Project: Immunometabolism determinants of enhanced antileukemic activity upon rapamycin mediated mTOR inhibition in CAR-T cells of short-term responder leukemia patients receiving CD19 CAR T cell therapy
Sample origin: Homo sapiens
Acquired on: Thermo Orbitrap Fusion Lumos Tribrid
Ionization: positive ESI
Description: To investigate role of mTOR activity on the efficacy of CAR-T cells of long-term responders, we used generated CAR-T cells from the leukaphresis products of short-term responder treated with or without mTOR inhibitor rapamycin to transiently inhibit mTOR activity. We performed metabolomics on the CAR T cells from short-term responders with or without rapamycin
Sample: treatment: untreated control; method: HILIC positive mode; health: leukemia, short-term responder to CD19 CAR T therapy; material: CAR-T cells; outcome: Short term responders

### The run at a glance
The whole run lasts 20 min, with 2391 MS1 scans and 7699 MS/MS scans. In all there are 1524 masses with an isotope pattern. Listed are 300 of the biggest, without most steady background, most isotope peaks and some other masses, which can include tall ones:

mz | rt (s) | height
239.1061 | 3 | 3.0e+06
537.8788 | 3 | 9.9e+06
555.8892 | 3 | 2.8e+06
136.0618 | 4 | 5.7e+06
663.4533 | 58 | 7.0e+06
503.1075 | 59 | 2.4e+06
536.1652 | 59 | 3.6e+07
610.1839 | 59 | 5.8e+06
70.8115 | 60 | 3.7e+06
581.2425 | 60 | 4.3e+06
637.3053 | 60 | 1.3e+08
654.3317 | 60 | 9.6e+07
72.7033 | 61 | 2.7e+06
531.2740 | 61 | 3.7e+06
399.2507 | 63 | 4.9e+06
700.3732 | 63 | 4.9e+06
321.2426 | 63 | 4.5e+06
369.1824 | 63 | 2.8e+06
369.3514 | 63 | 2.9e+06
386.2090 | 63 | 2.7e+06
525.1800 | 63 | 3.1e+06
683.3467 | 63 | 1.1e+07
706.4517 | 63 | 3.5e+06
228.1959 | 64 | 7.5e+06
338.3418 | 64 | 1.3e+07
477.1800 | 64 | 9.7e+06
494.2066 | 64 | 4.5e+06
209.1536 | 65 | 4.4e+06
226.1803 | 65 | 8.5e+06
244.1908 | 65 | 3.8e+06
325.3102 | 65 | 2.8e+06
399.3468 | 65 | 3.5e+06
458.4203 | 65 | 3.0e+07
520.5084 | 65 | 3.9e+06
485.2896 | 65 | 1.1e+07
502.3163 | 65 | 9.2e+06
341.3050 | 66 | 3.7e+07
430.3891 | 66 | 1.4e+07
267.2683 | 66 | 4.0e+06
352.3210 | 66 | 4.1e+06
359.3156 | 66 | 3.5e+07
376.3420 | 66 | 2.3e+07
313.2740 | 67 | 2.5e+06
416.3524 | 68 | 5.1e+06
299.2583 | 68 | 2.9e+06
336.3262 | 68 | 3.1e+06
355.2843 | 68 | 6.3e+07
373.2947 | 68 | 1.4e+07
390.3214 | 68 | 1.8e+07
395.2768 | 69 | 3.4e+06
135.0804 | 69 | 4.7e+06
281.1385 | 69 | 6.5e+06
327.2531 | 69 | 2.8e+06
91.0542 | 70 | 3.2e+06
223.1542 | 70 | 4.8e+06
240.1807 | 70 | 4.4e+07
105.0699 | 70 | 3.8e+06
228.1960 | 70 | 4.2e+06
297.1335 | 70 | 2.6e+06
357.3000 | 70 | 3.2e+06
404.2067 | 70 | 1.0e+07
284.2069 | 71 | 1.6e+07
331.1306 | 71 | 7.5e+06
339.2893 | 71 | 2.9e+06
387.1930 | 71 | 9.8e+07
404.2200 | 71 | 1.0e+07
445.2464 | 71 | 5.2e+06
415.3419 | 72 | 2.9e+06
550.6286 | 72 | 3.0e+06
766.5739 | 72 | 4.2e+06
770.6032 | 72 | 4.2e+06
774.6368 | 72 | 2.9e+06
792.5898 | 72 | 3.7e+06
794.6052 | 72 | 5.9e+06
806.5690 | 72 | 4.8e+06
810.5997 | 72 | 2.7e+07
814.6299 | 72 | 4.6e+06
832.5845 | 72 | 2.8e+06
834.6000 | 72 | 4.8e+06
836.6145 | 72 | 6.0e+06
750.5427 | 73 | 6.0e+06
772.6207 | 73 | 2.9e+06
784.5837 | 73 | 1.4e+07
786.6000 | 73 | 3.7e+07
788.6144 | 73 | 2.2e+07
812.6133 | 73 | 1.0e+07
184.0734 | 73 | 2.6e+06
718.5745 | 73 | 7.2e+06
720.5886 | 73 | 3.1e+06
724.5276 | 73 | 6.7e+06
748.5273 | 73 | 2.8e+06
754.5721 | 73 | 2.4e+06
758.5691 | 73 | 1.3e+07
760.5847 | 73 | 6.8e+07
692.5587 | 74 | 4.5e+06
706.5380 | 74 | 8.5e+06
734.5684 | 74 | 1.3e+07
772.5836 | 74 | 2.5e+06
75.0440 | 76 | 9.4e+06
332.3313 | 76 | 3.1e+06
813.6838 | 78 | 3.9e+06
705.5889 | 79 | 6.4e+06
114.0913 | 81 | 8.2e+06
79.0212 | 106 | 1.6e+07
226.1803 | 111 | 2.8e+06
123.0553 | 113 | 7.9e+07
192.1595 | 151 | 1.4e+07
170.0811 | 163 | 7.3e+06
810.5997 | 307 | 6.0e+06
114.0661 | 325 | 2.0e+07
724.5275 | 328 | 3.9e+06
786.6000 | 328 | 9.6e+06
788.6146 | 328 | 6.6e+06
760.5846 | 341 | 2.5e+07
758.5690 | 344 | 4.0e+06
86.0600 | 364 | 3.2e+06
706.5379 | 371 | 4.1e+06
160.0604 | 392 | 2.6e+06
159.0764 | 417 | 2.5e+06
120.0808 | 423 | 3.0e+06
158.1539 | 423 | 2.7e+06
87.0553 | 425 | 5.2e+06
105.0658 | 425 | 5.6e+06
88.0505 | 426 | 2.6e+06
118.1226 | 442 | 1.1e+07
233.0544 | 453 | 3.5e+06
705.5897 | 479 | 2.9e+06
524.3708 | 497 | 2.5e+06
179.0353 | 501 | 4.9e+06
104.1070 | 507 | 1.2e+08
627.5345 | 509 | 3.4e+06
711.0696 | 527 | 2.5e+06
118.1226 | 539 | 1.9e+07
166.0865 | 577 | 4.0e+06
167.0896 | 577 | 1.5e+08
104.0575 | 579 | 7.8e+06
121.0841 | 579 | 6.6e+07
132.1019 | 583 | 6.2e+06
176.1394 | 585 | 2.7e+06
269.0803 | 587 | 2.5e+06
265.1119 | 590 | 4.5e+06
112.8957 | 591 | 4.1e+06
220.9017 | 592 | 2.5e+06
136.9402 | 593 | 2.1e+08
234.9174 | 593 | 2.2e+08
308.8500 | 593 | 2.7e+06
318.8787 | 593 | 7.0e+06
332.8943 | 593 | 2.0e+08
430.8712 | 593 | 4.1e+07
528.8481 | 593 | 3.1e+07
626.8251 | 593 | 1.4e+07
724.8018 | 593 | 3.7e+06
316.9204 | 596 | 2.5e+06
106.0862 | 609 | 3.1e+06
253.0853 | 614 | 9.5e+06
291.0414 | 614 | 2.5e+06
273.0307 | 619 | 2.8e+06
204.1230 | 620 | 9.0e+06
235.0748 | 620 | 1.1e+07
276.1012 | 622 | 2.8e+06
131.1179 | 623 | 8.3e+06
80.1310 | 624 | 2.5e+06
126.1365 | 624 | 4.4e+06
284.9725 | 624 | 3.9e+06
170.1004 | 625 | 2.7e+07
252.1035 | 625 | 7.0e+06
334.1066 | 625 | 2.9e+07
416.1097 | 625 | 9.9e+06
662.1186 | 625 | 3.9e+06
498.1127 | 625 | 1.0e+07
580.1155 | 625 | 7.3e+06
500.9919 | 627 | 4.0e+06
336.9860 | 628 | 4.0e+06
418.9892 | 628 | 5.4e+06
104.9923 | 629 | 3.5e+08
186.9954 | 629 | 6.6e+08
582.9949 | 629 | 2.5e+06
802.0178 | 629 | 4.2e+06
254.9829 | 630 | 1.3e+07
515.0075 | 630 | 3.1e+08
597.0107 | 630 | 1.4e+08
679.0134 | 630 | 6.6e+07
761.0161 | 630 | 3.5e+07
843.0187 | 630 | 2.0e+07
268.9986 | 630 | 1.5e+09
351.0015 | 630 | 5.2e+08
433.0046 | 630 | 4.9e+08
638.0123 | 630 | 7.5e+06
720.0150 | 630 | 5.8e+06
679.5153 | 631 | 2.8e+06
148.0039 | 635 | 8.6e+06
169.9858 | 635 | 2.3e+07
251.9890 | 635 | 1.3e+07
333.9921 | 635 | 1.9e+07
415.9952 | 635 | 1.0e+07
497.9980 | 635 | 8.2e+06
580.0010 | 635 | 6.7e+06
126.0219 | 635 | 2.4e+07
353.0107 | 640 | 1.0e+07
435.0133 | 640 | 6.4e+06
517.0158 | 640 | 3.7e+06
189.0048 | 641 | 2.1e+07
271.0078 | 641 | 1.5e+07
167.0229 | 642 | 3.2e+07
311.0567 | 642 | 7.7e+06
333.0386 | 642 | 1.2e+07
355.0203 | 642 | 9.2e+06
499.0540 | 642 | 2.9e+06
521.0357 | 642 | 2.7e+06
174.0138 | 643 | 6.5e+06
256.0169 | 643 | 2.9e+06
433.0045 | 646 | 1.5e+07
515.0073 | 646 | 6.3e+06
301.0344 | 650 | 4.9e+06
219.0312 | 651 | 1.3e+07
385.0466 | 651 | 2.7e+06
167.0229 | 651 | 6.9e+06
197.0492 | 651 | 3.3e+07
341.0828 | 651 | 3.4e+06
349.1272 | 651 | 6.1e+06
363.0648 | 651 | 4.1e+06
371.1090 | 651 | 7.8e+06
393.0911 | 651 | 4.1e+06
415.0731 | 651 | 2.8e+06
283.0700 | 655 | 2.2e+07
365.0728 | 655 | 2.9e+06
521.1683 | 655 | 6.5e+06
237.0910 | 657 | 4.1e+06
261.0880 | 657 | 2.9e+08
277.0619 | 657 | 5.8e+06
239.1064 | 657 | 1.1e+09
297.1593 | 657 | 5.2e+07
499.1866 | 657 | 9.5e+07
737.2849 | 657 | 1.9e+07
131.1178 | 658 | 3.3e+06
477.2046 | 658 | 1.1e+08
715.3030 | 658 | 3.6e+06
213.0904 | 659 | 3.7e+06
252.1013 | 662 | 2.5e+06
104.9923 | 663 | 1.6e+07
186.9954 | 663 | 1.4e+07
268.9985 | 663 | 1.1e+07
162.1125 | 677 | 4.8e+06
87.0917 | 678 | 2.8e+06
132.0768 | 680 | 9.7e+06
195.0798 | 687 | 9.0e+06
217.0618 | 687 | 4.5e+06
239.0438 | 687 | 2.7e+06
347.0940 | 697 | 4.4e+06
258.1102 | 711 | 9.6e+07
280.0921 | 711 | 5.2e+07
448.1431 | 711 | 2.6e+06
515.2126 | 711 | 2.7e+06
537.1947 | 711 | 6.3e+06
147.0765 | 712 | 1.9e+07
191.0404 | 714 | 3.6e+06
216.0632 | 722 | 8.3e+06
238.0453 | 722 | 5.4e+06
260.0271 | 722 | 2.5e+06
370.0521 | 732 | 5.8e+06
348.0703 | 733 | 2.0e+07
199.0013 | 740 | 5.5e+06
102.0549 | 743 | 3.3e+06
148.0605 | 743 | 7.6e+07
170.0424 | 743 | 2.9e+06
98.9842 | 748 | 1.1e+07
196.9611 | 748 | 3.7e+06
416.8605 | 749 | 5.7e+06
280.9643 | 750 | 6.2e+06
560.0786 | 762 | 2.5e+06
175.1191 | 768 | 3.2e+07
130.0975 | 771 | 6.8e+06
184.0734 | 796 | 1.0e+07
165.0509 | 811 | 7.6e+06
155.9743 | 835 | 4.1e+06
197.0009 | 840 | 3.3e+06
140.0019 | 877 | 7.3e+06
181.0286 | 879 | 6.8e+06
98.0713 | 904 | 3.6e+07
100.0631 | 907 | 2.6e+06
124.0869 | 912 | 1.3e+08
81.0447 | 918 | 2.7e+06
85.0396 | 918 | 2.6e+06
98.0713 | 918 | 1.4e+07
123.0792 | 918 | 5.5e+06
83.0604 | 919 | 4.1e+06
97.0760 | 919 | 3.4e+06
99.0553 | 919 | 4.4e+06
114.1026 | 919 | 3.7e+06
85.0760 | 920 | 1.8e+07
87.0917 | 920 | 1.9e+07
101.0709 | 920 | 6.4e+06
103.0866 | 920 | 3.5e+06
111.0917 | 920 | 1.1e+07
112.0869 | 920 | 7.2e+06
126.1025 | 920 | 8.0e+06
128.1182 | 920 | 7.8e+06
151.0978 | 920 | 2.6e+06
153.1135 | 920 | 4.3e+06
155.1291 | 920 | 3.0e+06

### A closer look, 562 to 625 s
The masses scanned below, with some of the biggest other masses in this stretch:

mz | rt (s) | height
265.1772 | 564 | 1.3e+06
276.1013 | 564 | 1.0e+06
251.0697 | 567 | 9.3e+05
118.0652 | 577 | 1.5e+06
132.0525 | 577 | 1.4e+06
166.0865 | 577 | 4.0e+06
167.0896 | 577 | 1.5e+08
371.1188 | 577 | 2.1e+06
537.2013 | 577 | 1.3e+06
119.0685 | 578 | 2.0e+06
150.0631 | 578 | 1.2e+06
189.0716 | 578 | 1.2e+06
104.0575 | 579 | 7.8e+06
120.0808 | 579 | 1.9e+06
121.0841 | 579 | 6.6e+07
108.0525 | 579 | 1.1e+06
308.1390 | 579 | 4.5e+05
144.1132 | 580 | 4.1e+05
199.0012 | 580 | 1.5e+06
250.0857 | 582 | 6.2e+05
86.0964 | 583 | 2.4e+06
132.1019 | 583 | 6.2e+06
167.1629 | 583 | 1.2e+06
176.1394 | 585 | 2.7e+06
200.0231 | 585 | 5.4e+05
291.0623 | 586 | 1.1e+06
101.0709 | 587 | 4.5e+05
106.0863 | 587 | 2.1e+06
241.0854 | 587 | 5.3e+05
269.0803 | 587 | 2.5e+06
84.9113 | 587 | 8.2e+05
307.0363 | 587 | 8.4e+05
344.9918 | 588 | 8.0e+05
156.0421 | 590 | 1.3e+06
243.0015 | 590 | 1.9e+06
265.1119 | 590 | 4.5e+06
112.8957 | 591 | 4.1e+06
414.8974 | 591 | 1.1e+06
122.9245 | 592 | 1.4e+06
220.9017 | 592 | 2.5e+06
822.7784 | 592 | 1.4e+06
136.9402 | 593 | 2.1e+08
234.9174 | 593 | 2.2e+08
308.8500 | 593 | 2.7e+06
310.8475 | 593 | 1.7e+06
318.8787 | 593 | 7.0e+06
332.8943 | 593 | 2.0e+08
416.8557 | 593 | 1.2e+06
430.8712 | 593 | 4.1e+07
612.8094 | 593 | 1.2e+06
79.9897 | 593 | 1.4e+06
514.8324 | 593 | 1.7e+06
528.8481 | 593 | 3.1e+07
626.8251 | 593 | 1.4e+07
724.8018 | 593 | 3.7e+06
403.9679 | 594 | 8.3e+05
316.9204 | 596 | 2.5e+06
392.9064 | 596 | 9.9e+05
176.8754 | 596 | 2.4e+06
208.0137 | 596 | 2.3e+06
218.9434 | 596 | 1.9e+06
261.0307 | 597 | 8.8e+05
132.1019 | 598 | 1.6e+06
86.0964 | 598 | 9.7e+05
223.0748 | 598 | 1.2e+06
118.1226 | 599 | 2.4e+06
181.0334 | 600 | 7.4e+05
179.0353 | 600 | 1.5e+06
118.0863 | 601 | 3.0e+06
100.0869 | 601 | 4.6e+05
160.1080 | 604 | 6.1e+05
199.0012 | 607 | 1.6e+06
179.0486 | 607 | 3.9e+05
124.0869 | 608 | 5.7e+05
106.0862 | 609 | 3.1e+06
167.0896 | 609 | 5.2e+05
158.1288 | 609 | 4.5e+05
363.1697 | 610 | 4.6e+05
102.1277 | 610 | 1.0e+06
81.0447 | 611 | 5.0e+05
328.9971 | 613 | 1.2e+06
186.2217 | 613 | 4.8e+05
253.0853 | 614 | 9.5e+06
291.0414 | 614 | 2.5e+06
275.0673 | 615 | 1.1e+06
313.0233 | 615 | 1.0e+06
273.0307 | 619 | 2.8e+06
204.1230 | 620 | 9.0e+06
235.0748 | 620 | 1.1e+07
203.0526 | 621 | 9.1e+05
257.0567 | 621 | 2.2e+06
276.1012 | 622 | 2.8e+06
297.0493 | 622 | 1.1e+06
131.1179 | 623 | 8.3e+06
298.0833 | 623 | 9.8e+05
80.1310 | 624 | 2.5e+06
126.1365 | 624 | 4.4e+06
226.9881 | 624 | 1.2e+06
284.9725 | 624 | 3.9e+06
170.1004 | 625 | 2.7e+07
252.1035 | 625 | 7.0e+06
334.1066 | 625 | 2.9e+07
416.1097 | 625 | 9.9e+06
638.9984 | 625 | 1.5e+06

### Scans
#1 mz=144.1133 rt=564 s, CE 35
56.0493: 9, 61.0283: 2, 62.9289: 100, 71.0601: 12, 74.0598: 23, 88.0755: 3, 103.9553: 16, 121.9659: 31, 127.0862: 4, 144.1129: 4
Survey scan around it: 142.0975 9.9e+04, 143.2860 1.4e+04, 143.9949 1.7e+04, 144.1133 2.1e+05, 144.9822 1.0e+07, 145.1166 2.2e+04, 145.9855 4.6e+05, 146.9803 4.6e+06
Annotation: Ion formula probably C6H14N3O+. This spectrum alone may not be enough to confirm it. Some main peaks are unassigned, so the spectrum may be mixed.

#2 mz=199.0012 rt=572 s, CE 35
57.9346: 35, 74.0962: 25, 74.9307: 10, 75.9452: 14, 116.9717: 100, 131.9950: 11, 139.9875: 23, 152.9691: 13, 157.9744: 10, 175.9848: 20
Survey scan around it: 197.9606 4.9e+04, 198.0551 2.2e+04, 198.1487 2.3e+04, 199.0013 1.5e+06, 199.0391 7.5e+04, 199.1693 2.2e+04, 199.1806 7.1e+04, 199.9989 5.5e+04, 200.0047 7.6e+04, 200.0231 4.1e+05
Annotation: Likely inorganic or metal-containing ion.

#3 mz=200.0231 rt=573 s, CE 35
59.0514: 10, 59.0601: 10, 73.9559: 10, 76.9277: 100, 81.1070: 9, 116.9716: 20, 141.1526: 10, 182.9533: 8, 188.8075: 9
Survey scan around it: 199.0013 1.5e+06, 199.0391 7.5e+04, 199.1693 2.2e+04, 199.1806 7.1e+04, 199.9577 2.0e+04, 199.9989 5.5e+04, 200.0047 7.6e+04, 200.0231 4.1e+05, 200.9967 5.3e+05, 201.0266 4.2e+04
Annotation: Likely inorganic or metal-containing ion.

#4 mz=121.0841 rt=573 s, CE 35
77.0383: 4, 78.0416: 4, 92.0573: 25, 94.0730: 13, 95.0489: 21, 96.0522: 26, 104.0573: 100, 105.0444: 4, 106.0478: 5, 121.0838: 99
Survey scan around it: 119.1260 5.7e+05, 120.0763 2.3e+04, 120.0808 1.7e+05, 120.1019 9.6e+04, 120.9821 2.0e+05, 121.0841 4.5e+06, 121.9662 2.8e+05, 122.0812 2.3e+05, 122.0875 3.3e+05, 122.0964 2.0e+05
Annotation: The ion is C8H10N+. The selected precursor is its M+1 isotope peak.

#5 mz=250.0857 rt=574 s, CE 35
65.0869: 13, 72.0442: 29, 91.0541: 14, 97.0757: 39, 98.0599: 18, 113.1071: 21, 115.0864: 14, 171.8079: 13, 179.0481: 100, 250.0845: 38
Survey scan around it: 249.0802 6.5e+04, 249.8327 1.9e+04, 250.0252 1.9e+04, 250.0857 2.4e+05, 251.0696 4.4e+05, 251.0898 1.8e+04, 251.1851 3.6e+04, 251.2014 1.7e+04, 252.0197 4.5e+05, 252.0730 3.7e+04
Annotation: Tentative formulas, best first: C8H16N3O4S+ 0.77. If right, neutral C8H15N3O4S, [M+H]+. Assuming C8H16N3O4S+: fragment formulas: 179.0481 C5H11N2O3S+, 115.0864 C5H11N2O+, 113.1071 C6H13N2+, 98.0599 C5H8NO+, 97.0757 C5H9N2+, 91.0541 C7H7+, 72.0442 C3H6NO+. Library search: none.

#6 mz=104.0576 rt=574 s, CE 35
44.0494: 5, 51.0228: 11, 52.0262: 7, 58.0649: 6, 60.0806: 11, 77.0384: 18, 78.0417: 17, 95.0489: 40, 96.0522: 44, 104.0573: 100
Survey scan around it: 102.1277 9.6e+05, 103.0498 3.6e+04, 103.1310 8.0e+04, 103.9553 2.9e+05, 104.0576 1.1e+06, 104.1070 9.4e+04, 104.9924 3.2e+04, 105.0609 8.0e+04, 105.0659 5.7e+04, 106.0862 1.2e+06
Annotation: Low-mass fragments fit 58.0649 C3H8N+, 44.0494 C2H6N+. No confident formula. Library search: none.

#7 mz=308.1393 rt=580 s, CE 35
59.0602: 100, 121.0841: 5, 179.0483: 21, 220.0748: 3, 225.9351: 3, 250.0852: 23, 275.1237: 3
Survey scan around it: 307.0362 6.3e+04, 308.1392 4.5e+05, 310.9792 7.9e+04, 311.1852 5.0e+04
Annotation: Ion formula probably C18H18N3O2+.
Peak assignments:
  59.0602 = C2H7N2+
  179.0483 = C13H7O+
  250.0852 = C16H12NO2+

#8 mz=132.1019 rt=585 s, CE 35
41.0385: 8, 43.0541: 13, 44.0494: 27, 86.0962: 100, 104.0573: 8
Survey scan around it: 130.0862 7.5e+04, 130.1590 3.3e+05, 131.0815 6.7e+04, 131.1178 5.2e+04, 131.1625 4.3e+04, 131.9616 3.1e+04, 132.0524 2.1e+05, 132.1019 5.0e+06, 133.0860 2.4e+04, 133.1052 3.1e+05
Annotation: Ion C6H14NO2+, likely [M+H]+ of C6H13NO2; structure open. Class: Carboxylic acids and derivatives.
Peak assignments:
  41.0385 = C3H5+
  43.0541 = C3H7+
  44.0494 = C2H6N+
  86.0962 = C5H12N+
Candidates for C6H13NO2 [M+H]+, with the chance of each:
  Leucine, CC(C)CC(N)C(=O)O: 0.10
  not listed: 0.90

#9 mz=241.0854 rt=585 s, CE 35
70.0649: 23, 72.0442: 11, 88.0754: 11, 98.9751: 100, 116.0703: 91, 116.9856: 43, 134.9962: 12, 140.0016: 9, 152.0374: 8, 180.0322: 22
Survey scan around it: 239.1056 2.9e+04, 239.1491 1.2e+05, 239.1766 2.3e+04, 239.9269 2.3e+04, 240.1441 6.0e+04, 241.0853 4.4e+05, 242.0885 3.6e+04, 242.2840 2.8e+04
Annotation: Ion C7H17N2O5S+, likely [M+H]+ of C7H16N2O5S; structure open.
Peak assignments:
  70.0649 = C4H8N+
  72.0442 = C3H6NO+
  88.0754 = C4H10NO+
  98.9751 = H3O4S+
  116.0703 = C5H10NO2+
  140.0016 = C2H6NO4S+
  152.0374 = C4H10NO3S+
  180.0322 = C5H10NO4S+
Candidates for C7H16N2O5S [M+H]+, with the chance of each:
  O=CN(CCO)CCNCCS(=O)(=O)O (in silico): 0.22
  not listed: 0.78

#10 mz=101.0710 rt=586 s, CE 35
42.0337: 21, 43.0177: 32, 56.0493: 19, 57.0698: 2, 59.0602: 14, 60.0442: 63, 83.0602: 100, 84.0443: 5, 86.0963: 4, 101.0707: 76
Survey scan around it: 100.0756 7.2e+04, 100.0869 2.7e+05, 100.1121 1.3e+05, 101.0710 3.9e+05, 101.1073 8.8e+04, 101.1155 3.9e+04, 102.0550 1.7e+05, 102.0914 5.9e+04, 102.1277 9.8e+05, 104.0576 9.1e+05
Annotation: The ion is C4H9N2O+.
Peak assignments:
  42.0337 = C2H4N+
  43.0177 = C2H3O+
  56.0493 = C3H6N+
  59.0602 = C2H7N2+
  60.0442 = C2H6NO+
  83.0602 = C4H7N2+
  84.0443 = C4H6NO+
  101.0707 = C4H9N2O+ precursor

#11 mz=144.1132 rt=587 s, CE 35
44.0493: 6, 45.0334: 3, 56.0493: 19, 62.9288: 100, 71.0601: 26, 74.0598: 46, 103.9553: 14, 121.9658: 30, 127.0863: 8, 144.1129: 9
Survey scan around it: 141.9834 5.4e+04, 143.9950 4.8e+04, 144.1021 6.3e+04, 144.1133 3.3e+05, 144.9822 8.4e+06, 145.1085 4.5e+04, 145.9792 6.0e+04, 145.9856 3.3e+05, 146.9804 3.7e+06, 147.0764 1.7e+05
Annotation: Low-mass fragments fit 127.0863 C6H11N2O+, 74.0598 C3H8NO+, 71.0601 C3H7N2+, 56.0493 C3H6N+, 44.0493 C2H6N+. No confident formula. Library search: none.

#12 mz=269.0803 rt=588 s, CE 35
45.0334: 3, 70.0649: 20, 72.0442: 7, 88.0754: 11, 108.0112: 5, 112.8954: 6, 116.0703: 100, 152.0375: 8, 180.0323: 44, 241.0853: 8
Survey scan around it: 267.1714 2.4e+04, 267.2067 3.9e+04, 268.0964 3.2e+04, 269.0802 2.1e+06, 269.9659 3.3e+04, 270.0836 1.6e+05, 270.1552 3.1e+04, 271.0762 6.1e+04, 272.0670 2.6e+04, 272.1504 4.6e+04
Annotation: Ion C8H17N2O6S+, likely [M+H]+ of C8H16N2O6S; structure open.
Peak assignments:
  70.0649 = C4H8N+
  72.0442 = C3H6NO+
  88.0754 = C4H10NO+
  108.0112 = C2H6NO2S+
  116.0703 = C5H10NO2+
  152.0375 = C4H10NO3S+
  180.0323 = C5H10NO4S+
  241.0853 = C7H17N2O5S+
Candidates for C8H16N2O6S [M+H]+, with the chance of each:
  O=CN(CCO)CCN(C=O)CCS(=O)(=O)O: 0.46
  not listed: 0.54

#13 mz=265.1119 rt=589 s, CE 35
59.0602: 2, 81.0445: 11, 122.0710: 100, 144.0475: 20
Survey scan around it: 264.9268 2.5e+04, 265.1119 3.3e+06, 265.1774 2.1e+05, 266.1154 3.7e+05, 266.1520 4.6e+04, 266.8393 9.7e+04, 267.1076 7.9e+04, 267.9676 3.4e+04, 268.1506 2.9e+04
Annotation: The ion is C12H17N4OS+.
Peak assignments:
  81.0445 = C4H5N2+
  122.0710 = C6H8N3+
  144.0475 = C6H10NOS+

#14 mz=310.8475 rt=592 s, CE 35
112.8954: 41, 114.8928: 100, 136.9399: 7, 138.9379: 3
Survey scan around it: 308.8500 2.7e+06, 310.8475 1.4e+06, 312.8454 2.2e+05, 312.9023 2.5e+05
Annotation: Likely inorganic or metal-containing ion.

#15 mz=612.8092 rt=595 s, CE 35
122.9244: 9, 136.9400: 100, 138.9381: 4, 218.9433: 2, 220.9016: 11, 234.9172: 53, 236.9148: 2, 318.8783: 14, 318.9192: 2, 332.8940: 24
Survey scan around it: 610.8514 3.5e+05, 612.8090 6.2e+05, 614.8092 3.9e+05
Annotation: Likely inorganic or metal-containing ion.

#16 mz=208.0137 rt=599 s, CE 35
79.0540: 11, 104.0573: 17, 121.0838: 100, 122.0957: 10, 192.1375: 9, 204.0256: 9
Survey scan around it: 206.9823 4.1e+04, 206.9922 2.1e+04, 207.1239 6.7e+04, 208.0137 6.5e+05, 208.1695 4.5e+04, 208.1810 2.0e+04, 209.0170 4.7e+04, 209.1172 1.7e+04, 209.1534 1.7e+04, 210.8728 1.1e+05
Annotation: No confident formula. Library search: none.

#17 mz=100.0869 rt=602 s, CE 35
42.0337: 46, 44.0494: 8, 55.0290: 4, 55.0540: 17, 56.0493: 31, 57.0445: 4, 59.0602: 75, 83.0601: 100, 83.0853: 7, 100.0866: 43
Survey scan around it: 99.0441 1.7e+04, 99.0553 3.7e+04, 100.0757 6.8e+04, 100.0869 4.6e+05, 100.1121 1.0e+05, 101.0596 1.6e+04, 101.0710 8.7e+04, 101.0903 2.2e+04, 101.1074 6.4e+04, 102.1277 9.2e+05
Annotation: The ion is C4H10N3+. Class: Organonitrogen compounds.
Peak assignments:
  42.0337 = C2H4N+
  44.0494 = C2H6N+
  55.0290 = C2H3N2+
  56.0493 = C3H6N+
  57.0445 = C2H5N2+
  59.0602 = C2H7N2+
  83.0601 = C4H7N2+
  100.0866 = C4H10N3+ precursor

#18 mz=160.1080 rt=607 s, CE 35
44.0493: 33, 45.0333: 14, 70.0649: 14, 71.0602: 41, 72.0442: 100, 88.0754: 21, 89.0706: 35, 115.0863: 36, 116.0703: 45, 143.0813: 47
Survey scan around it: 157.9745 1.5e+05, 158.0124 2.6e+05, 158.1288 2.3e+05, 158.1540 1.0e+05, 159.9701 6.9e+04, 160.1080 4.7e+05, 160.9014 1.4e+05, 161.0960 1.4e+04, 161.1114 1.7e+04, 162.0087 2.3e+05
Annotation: The ion is C6H14N3O2+.
Peak assignments:
  44.0493 = C2H6N+
  45.0333 = C2H5O+
  70.0649 = C4H8N+
  71.0602 = C3H7N2+
  72.0442 = C3H6NO+
  88.0754 = C4H10NO+
  89.0706 = C3H9N2O+
  115.0863 = C5H11N2O+
  116.0703 = C5H10NO2+
  143.0813 = C6H11N2O2+

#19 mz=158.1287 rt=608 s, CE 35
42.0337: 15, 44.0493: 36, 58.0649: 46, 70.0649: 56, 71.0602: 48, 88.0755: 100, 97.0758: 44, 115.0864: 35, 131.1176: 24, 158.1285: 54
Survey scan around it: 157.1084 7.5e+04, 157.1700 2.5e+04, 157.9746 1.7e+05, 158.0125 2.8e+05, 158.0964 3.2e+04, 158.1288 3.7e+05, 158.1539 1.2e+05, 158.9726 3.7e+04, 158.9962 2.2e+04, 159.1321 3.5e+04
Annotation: Ion C7H16N3O+, likely [M+H]+ of C7H15N3O; structure open. The spectrum may be mixed.
Peak assignments:
  42.0337 = C2H4N+
  44.0493 = C2H6N+
  58.0649 = C3H8N+
  70.0649 = C4H8N+
  71.0602 = C3H7N2+
  88.0755 = C4H10NO+
  97.0758 = C5H9N2+
  115.0864 = C5H11N2O+
  131.1176 = C6H15N2O+
  158.1285 = C7H16N3O+ precursor

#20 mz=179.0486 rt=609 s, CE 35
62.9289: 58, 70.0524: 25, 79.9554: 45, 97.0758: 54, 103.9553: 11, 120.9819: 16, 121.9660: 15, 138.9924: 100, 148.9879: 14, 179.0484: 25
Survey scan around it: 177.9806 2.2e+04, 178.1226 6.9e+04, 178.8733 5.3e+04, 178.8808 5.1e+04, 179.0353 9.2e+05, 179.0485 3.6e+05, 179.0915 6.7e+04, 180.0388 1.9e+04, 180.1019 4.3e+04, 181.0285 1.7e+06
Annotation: Low-mass fragments fit 97.0758 C5H9N2+. No confident formula. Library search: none. The spectrum may be mixed.

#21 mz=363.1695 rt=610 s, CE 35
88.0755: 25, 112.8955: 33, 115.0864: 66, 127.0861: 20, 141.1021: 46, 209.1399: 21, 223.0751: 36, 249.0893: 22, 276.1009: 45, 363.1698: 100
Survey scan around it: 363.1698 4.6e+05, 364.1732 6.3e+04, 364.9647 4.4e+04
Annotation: Low-mass fragments fit 141.1021 C7H13N2O+, 127.0861 C6H11N2O+, 115.0864 C5H11N2O+, 88.0755 C4H10NO+. No confident formula. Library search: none.

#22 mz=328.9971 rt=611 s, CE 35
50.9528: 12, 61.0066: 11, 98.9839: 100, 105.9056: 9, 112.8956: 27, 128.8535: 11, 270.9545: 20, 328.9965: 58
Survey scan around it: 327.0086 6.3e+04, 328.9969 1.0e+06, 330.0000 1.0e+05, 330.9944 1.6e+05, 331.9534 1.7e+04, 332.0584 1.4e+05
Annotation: Likely inorganic or metal-containing ion.

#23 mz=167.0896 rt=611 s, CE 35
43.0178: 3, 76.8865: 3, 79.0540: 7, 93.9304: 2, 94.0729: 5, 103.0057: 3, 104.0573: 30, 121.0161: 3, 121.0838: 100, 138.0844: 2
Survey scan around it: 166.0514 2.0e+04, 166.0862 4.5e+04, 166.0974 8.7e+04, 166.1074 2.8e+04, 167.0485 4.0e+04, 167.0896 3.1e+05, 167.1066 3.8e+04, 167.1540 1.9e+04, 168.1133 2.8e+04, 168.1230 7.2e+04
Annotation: Neutral losses: CH2O2 to 121.0838. Low-mass fragments fit 79.0540 C6H7+. No confident formula. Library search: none.

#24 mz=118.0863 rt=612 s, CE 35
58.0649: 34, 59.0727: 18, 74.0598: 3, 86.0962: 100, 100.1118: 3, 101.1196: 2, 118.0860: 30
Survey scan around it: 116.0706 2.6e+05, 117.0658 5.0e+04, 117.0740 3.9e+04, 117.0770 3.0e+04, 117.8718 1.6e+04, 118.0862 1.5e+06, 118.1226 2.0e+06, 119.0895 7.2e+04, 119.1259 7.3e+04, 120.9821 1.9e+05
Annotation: The ion is C5H12NO2+. The spectrum may be mixed.

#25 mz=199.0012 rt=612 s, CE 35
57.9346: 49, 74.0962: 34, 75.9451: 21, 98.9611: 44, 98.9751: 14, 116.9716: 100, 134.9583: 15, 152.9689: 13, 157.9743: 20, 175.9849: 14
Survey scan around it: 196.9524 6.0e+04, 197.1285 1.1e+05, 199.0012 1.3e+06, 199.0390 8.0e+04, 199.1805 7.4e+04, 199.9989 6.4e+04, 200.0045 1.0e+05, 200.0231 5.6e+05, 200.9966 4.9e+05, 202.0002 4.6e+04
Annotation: Likely inorganic or metal-containing ion.

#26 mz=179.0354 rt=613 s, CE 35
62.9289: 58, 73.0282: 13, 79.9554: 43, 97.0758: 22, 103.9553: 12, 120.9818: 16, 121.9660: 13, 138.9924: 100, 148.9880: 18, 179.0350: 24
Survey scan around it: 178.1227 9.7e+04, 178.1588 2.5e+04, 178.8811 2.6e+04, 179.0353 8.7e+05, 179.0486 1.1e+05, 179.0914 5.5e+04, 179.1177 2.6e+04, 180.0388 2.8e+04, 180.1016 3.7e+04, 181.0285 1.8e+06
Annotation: Low-mass fragments fit 73.0282 C3H5O2+. No confident formula. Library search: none.

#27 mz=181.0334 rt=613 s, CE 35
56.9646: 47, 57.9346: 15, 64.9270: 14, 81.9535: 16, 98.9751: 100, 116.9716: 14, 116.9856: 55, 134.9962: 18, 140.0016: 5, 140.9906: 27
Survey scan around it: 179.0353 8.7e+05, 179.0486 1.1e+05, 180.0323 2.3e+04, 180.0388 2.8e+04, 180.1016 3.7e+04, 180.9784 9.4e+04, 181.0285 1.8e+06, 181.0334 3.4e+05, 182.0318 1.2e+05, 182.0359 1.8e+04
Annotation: Likely inorganic or metal-containing ion. The spectrum may be mixed.

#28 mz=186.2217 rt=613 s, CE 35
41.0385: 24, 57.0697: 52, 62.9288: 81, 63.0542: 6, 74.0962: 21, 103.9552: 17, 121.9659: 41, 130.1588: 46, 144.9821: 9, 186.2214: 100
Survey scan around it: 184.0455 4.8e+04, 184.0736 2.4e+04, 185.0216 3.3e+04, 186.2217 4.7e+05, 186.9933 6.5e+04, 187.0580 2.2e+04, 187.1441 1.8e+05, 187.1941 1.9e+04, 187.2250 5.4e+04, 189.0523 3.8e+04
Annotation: The ion is C12H28N+.

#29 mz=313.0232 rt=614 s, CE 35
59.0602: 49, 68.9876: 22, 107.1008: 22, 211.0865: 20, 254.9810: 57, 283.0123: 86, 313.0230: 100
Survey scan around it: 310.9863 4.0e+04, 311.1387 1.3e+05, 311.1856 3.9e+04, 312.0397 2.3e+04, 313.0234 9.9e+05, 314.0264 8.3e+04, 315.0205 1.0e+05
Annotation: Neutral losses: CH2O to 283.0123. Low-mass fragments fit 59.0602 C2H7N2+. No confident formula. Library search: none.

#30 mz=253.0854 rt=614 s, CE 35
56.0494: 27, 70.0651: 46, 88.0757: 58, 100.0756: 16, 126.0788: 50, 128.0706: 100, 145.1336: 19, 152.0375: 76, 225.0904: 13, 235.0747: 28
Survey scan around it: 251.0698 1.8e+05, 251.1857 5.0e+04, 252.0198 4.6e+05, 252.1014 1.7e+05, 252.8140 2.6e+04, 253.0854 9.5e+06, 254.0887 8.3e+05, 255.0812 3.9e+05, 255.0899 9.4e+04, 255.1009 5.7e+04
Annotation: Ion C8H17N2O5S+, likely [M+H]+ of C8H16N2O5S; structure open.
Peak assignments:
  56.0494 = C3H6N+
  70.0651 = C4H8N+
  88.0757 = C4H10NO+
  100.0756 = C5H10NO+
  128.0706 = C6H10NO2+
  145.1336 = C7H17N2O+
  152.0375 = C4H10NO3S+
  225.0904 = C7H17N2O4S+
  235.0747 = C8H15N2O4S+
Candidates for C8H16N2O5S [M+H]+, with the chance of each:
  O=C1CN(CCO)CCN1CCS(=O)(=O)O (in silico): 0.09
  O=C1CN(CCS(=O)(=O)O)CCN1CCO (in silico): 0.05
  not listed: 0.86

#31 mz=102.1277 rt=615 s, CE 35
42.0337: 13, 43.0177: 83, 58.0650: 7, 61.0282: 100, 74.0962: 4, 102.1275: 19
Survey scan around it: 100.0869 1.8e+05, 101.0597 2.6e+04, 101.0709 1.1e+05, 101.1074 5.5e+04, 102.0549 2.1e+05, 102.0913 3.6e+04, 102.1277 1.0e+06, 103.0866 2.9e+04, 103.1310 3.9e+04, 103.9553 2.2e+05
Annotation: The ion is C6H16N+. Some main peaks are unassigned, so the spectrum may be mixed.

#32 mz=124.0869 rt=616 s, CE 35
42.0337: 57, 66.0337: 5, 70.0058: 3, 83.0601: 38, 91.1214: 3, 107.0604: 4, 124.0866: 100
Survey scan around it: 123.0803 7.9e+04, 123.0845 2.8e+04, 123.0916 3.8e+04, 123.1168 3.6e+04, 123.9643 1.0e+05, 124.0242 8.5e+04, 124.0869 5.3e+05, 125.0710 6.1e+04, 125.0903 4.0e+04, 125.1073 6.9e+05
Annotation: The ion is C6H10N3+.
Peak assignments:
  42.0337 = C2H4N+
  66.0337 = C4H4N+
  83.0601 = C4H7N2+
  107.0604 = C6H7N2+
  124.0866 = C6H10N3+ precursor

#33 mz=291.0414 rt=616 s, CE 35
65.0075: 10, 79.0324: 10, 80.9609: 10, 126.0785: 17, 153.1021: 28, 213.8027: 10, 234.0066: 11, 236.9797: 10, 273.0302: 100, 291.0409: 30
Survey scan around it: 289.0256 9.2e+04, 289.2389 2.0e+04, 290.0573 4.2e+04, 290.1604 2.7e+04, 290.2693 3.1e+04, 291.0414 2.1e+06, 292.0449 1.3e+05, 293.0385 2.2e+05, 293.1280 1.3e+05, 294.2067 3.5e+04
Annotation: Appears at about the same time as scan 30, and together they fit one molecule, C8H16N2O5S, as [M+H]+ there and [M+K]+ here. So this ion is probably C8H16KN2O5S+.
Peak assignments:
  153.1021 = C8H13N2O+
  273.0302 = C8H14KN2O4S+
  291.0409 = C8H16KN2O5S+ precursor

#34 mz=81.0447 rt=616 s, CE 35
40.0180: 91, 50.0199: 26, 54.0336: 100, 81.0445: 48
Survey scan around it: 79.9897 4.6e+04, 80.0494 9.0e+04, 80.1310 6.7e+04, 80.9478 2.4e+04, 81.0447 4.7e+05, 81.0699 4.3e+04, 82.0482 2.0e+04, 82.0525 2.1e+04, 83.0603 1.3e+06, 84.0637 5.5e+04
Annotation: The ion is C4H5N2+.
Peak assignments:
  40.0180 = C2H2N+
  54.0336 = C3H4N+
  81.0445 = C4H5N2+ precursor

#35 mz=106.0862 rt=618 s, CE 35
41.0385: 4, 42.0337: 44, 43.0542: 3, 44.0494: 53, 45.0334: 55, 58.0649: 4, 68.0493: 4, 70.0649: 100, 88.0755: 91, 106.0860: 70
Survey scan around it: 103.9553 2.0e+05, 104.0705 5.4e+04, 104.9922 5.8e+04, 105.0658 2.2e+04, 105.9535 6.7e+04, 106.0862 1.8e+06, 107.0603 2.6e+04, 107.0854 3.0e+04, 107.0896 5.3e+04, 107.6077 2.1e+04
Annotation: Level 2: Diethanolamine | C4H11NO2 | [M+H]+ | OCCNCCO A positional isomer or stereoisomer could give the same spectrum. Class: Organic nitrogen compounds > Organonitrogen compounds.
Peak assignments:
  41.0385 = C3H5+
  42.0337 = C2H4N+
  43.0542 = C3H7+
  44.0494 = C2H6N+
  45.0334 = C2H5O+
  70.0649 = C4H8N+
  88.0755 = C4H10NO+
  106.0860 = C4H12NO2+ precursor

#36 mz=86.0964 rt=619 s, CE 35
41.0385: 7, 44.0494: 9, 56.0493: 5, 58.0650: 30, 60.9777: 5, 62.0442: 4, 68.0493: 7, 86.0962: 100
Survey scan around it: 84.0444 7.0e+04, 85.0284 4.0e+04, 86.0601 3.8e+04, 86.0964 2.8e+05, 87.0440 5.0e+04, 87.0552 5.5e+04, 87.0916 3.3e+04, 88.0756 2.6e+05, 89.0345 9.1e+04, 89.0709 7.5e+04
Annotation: The ion is C5H12N+.
Peak assignments:
  41.0385 = C3H5+
  44.0494 = C2H6N+
  56.0493 = C3H6N+
  58.0650 = C3H8N+
  86.0962 = C5H12N+ precursor

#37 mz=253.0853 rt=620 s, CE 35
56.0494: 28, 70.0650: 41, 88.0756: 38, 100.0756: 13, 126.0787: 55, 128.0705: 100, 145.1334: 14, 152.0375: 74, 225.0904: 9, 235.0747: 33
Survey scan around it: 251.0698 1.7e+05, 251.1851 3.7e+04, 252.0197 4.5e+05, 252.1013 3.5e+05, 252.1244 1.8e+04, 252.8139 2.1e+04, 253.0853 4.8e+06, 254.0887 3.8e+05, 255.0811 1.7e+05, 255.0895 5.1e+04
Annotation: Ion C8H17N2O5S+, likely [M+H]+ of C8H16N2O5S; structure open.
Peak assignments:
  56.0494 = C3H6N+
  70.0650 = C4H8N+
  88.0756 = C4H10NO+
  100.0756 = C5H10NO+
  128.0705 = C6H10NO2+
  145.1334 = C7H17N2O+
  152.0375 = C4H10NO3S+
  225.0904 = C7H17N2O4S+
  235.0747 = C8H15N2O4S+
Candidates for C8H16N2O5S [M+H]+, with the chance of each:
  O=C1CN(CCO)CCN1CCS(=O)(=O)O (in silico): 0.09
  O=C1CN(CCS(=O)(=O)O)CCN1CCO (in silico): 0.05
  not listed: 0.86

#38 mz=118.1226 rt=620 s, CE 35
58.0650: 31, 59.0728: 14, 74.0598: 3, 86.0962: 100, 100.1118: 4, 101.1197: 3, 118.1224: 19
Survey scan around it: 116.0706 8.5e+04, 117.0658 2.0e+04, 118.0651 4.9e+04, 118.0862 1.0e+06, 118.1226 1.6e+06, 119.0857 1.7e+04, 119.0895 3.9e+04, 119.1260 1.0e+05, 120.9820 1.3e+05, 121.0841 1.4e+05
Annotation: The ion is C6H16NO+.
Peak assignments:
  58.0650 = C3H8N+
  86.0962 = C5H12N+
  100.1118 = C6H14N+
  118.1224 = C6H16NO+ precursor

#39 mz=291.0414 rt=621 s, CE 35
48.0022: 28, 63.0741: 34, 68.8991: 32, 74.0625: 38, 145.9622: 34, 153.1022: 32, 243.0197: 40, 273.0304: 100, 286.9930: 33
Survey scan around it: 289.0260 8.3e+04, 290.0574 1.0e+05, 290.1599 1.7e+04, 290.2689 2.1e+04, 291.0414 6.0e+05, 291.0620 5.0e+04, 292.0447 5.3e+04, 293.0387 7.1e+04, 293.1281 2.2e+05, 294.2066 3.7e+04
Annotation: Comes out with scan 30, and the two masses fit one molecule, C8H16N2O5S, as [M+H]+ there and [M+K]+ here. The ion is then C8H16KN2O5S+.
Peak assignments:
  153.1022 = C8H13N2O+
  243.0197 = C7H12KN2O3S+
  273.0304 = C8H14KN2O4S+

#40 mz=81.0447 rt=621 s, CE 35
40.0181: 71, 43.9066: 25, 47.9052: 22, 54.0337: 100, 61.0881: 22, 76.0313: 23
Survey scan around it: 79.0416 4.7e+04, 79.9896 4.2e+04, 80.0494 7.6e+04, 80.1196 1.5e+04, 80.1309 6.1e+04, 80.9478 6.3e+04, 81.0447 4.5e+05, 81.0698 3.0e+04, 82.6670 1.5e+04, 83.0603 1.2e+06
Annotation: The ion is C4H5N2+.
Peak assignments:
  40.0181 = C2H2N+
  54.0337 = C3H4N+

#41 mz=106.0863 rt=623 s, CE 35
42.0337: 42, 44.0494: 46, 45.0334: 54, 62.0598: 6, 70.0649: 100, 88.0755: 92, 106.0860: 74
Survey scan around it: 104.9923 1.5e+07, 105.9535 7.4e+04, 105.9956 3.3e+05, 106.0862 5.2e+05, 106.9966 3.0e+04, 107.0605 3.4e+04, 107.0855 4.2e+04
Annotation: Putatively Diethanolamine (C4H11NO2, [M+H]+): OCCNCCO A positional isomer or stereoisomer could give the same spectrum.
Peak assignments:
  42.0337 = C2H4N+
  44.0494 = C2H6N+
  45.0334 = C2H5O+
  62.0598 = C2H8NO+
  70.0649 = C4H8N+
  88.0755 = C4H10NO+
  106.0860 = C4H12NO2+ precursor

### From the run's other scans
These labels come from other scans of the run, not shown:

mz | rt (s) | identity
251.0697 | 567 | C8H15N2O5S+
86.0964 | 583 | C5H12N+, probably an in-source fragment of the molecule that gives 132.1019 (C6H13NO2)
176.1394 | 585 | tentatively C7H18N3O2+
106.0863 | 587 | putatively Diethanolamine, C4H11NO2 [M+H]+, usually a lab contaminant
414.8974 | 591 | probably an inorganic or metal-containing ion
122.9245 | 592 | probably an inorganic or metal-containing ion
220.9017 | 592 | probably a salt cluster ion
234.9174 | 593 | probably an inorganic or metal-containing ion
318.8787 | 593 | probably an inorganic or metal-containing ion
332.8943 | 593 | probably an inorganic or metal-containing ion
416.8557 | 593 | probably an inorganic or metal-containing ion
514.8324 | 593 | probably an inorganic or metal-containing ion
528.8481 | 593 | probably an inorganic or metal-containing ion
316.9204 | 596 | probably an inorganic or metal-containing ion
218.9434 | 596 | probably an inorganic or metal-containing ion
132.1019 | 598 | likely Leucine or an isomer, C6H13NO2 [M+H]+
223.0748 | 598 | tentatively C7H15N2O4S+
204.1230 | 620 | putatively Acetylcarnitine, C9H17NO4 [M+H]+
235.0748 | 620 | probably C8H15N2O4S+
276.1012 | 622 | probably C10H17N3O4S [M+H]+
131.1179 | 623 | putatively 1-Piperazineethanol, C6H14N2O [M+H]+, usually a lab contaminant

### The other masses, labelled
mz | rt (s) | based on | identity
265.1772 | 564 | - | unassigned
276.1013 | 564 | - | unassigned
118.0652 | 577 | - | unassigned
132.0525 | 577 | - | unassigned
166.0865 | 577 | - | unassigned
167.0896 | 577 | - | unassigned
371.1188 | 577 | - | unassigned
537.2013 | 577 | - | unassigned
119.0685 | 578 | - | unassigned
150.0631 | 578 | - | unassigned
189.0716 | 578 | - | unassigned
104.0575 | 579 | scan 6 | unassigned
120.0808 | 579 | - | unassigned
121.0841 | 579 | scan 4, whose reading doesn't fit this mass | unassigned
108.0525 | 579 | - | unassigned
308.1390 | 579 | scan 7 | tentatively C18H18N3O2+
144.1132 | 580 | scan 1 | tentatively C6H14N3O+ (the spectrum may be mixed)
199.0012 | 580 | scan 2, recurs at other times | probably an inorganic or metal-containing ion (perhaps background, or a peak's tail)
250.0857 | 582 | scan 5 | unassigned
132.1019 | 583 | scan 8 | probably C6H13NO2 [M+H]+
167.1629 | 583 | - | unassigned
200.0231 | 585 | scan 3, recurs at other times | probably an inorganic or metal-containing ion (perhaps background, or a peak's tail)
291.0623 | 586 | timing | probably [M+Na]+ of the molecule that gives 269.0803 (C8H16N2O6S)
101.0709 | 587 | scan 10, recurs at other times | C4H9N2O+ (perhaps background, or a peak's tail)
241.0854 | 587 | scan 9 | probably C7H16N2O5S [M+H]+
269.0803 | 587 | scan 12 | probably C8H16N2O6S [M+H]+
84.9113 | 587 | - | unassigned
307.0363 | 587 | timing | probably [M+K]+ of the molecule that gives 269.0803 (C8H16N2O6S)
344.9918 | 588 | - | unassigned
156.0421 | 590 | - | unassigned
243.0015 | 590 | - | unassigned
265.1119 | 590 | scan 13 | C12H17N4OS+
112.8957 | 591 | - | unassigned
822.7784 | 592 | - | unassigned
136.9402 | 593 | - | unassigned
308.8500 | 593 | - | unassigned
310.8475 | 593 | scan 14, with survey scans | probably an isotope peak of 308.8500
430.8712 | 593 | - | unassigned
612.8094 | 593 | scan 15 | probably an inorganic or metal-containing ion
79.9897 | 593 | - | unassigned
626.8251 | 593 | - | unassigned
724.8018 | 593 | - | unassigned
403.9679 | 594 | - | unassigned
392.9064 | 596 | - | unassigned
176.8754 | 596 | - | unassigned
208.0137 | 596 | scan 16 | unassigned
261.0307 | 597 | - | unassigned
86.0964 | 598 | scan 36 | C5H12N+
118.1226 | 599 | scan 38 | C6H16NO+
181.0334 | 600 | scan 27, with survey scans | probably an isotope peak of 179.0353
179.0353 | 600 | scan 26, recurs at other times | unassigned (perhaps background, or a peak's tail)
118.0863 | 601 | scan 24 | probably C5H12NO2+ (the spectrum may be mixed)
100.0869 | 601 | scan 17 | C4H10N3+
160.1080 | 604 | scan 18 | C6H14N3O2+
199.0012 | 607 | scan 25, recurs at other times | probably an inorganic or metal-containing ion (perhaps background, or a peak's tail)
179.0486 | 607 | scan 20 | unassigned
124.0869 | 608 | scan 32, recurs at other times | C6H10N3+ (perhaps background, or a peak's tail)
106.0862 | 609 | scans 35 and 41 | putatively Diethanolamine, C4H11NO2 [M+H]+, usually a lab contaminant
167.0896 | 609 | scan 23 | unassigned
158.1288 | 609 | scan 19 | probably C7H15N3O [M+H]+ (the spectrum may be mixed)
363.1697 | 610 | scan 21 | unassigned
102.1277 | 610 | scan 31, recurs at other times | probably C6H16N+ (the spectrum may be mixed) (perhaps background, or a peak's tail)
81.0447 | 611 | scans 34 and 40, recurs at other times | C4H5N2+ (perhaps background, or a peak's tail)
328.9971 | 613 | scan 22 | probably an inorganic or metal-containing ion
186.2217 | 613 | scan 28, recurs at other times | probably C12H28N+ (perhaps background, or a peak's tail)
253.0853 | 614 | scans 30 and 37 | probably C8H16N2O5S [M+H]+
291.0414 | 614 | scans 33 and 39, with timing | probably [M+K]+ of the molecule that gives 253.0853 (C8H16N2O5S)
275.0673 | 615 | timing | probably [M+Na]+ of the molecule that gives 253.0853 (C8H16N2O5S)
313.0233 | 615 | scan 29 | unassigned
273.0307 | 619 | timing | probably [M+K]+ of the molecule that gives 235.0748 (C8H14N2O4S)
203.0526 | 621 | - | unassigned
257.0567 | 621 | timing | probably [M+Na]+ of the molecule that gives 235.0748 (C8H14N2O4S)
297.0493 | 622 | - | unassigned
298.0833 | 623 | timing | probably [M+Na]+ of the molecule that gives 276.1012 (C10H17N3O4S)
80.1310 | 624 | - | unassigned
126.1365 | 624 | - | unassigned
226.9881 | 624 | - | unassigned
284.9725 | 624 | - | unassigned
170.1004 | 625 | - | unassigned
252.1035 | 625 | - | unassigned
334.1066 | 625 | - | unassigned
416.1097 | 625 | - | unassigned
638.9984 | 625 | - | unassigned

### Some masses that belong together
- At 583 s, 2 masses probably come from one molecule, C6H13NO2: 132.1019 [M+H]+ and 86.0964 fragment.
- At 587 s, 3 masses probably come from one molecule, C8H16N2O6S: 269.0803 [M+H]+, 291.0623 [M+Na]+ and 307.0363 [M+K]+.
- At 614 s, 3 masses probably come from one molecule, C8H16N2O5S: 253.0853 [M+H]+, 275.0673 [M+Na]+ and 291.0414 [M+K]+.
- At 620 s, 3 masses probably come from one molecule, C8H14N2O4S: 235.0748 [M+H]+, 257.0567 [M+Na]+ and 273.0307 [M+K]+.
- At 622 s, 2 masses probably come from one molecule, C10H17N3O4S: 276.1012 [M+H]+ and 298.0833 [M+Na]+.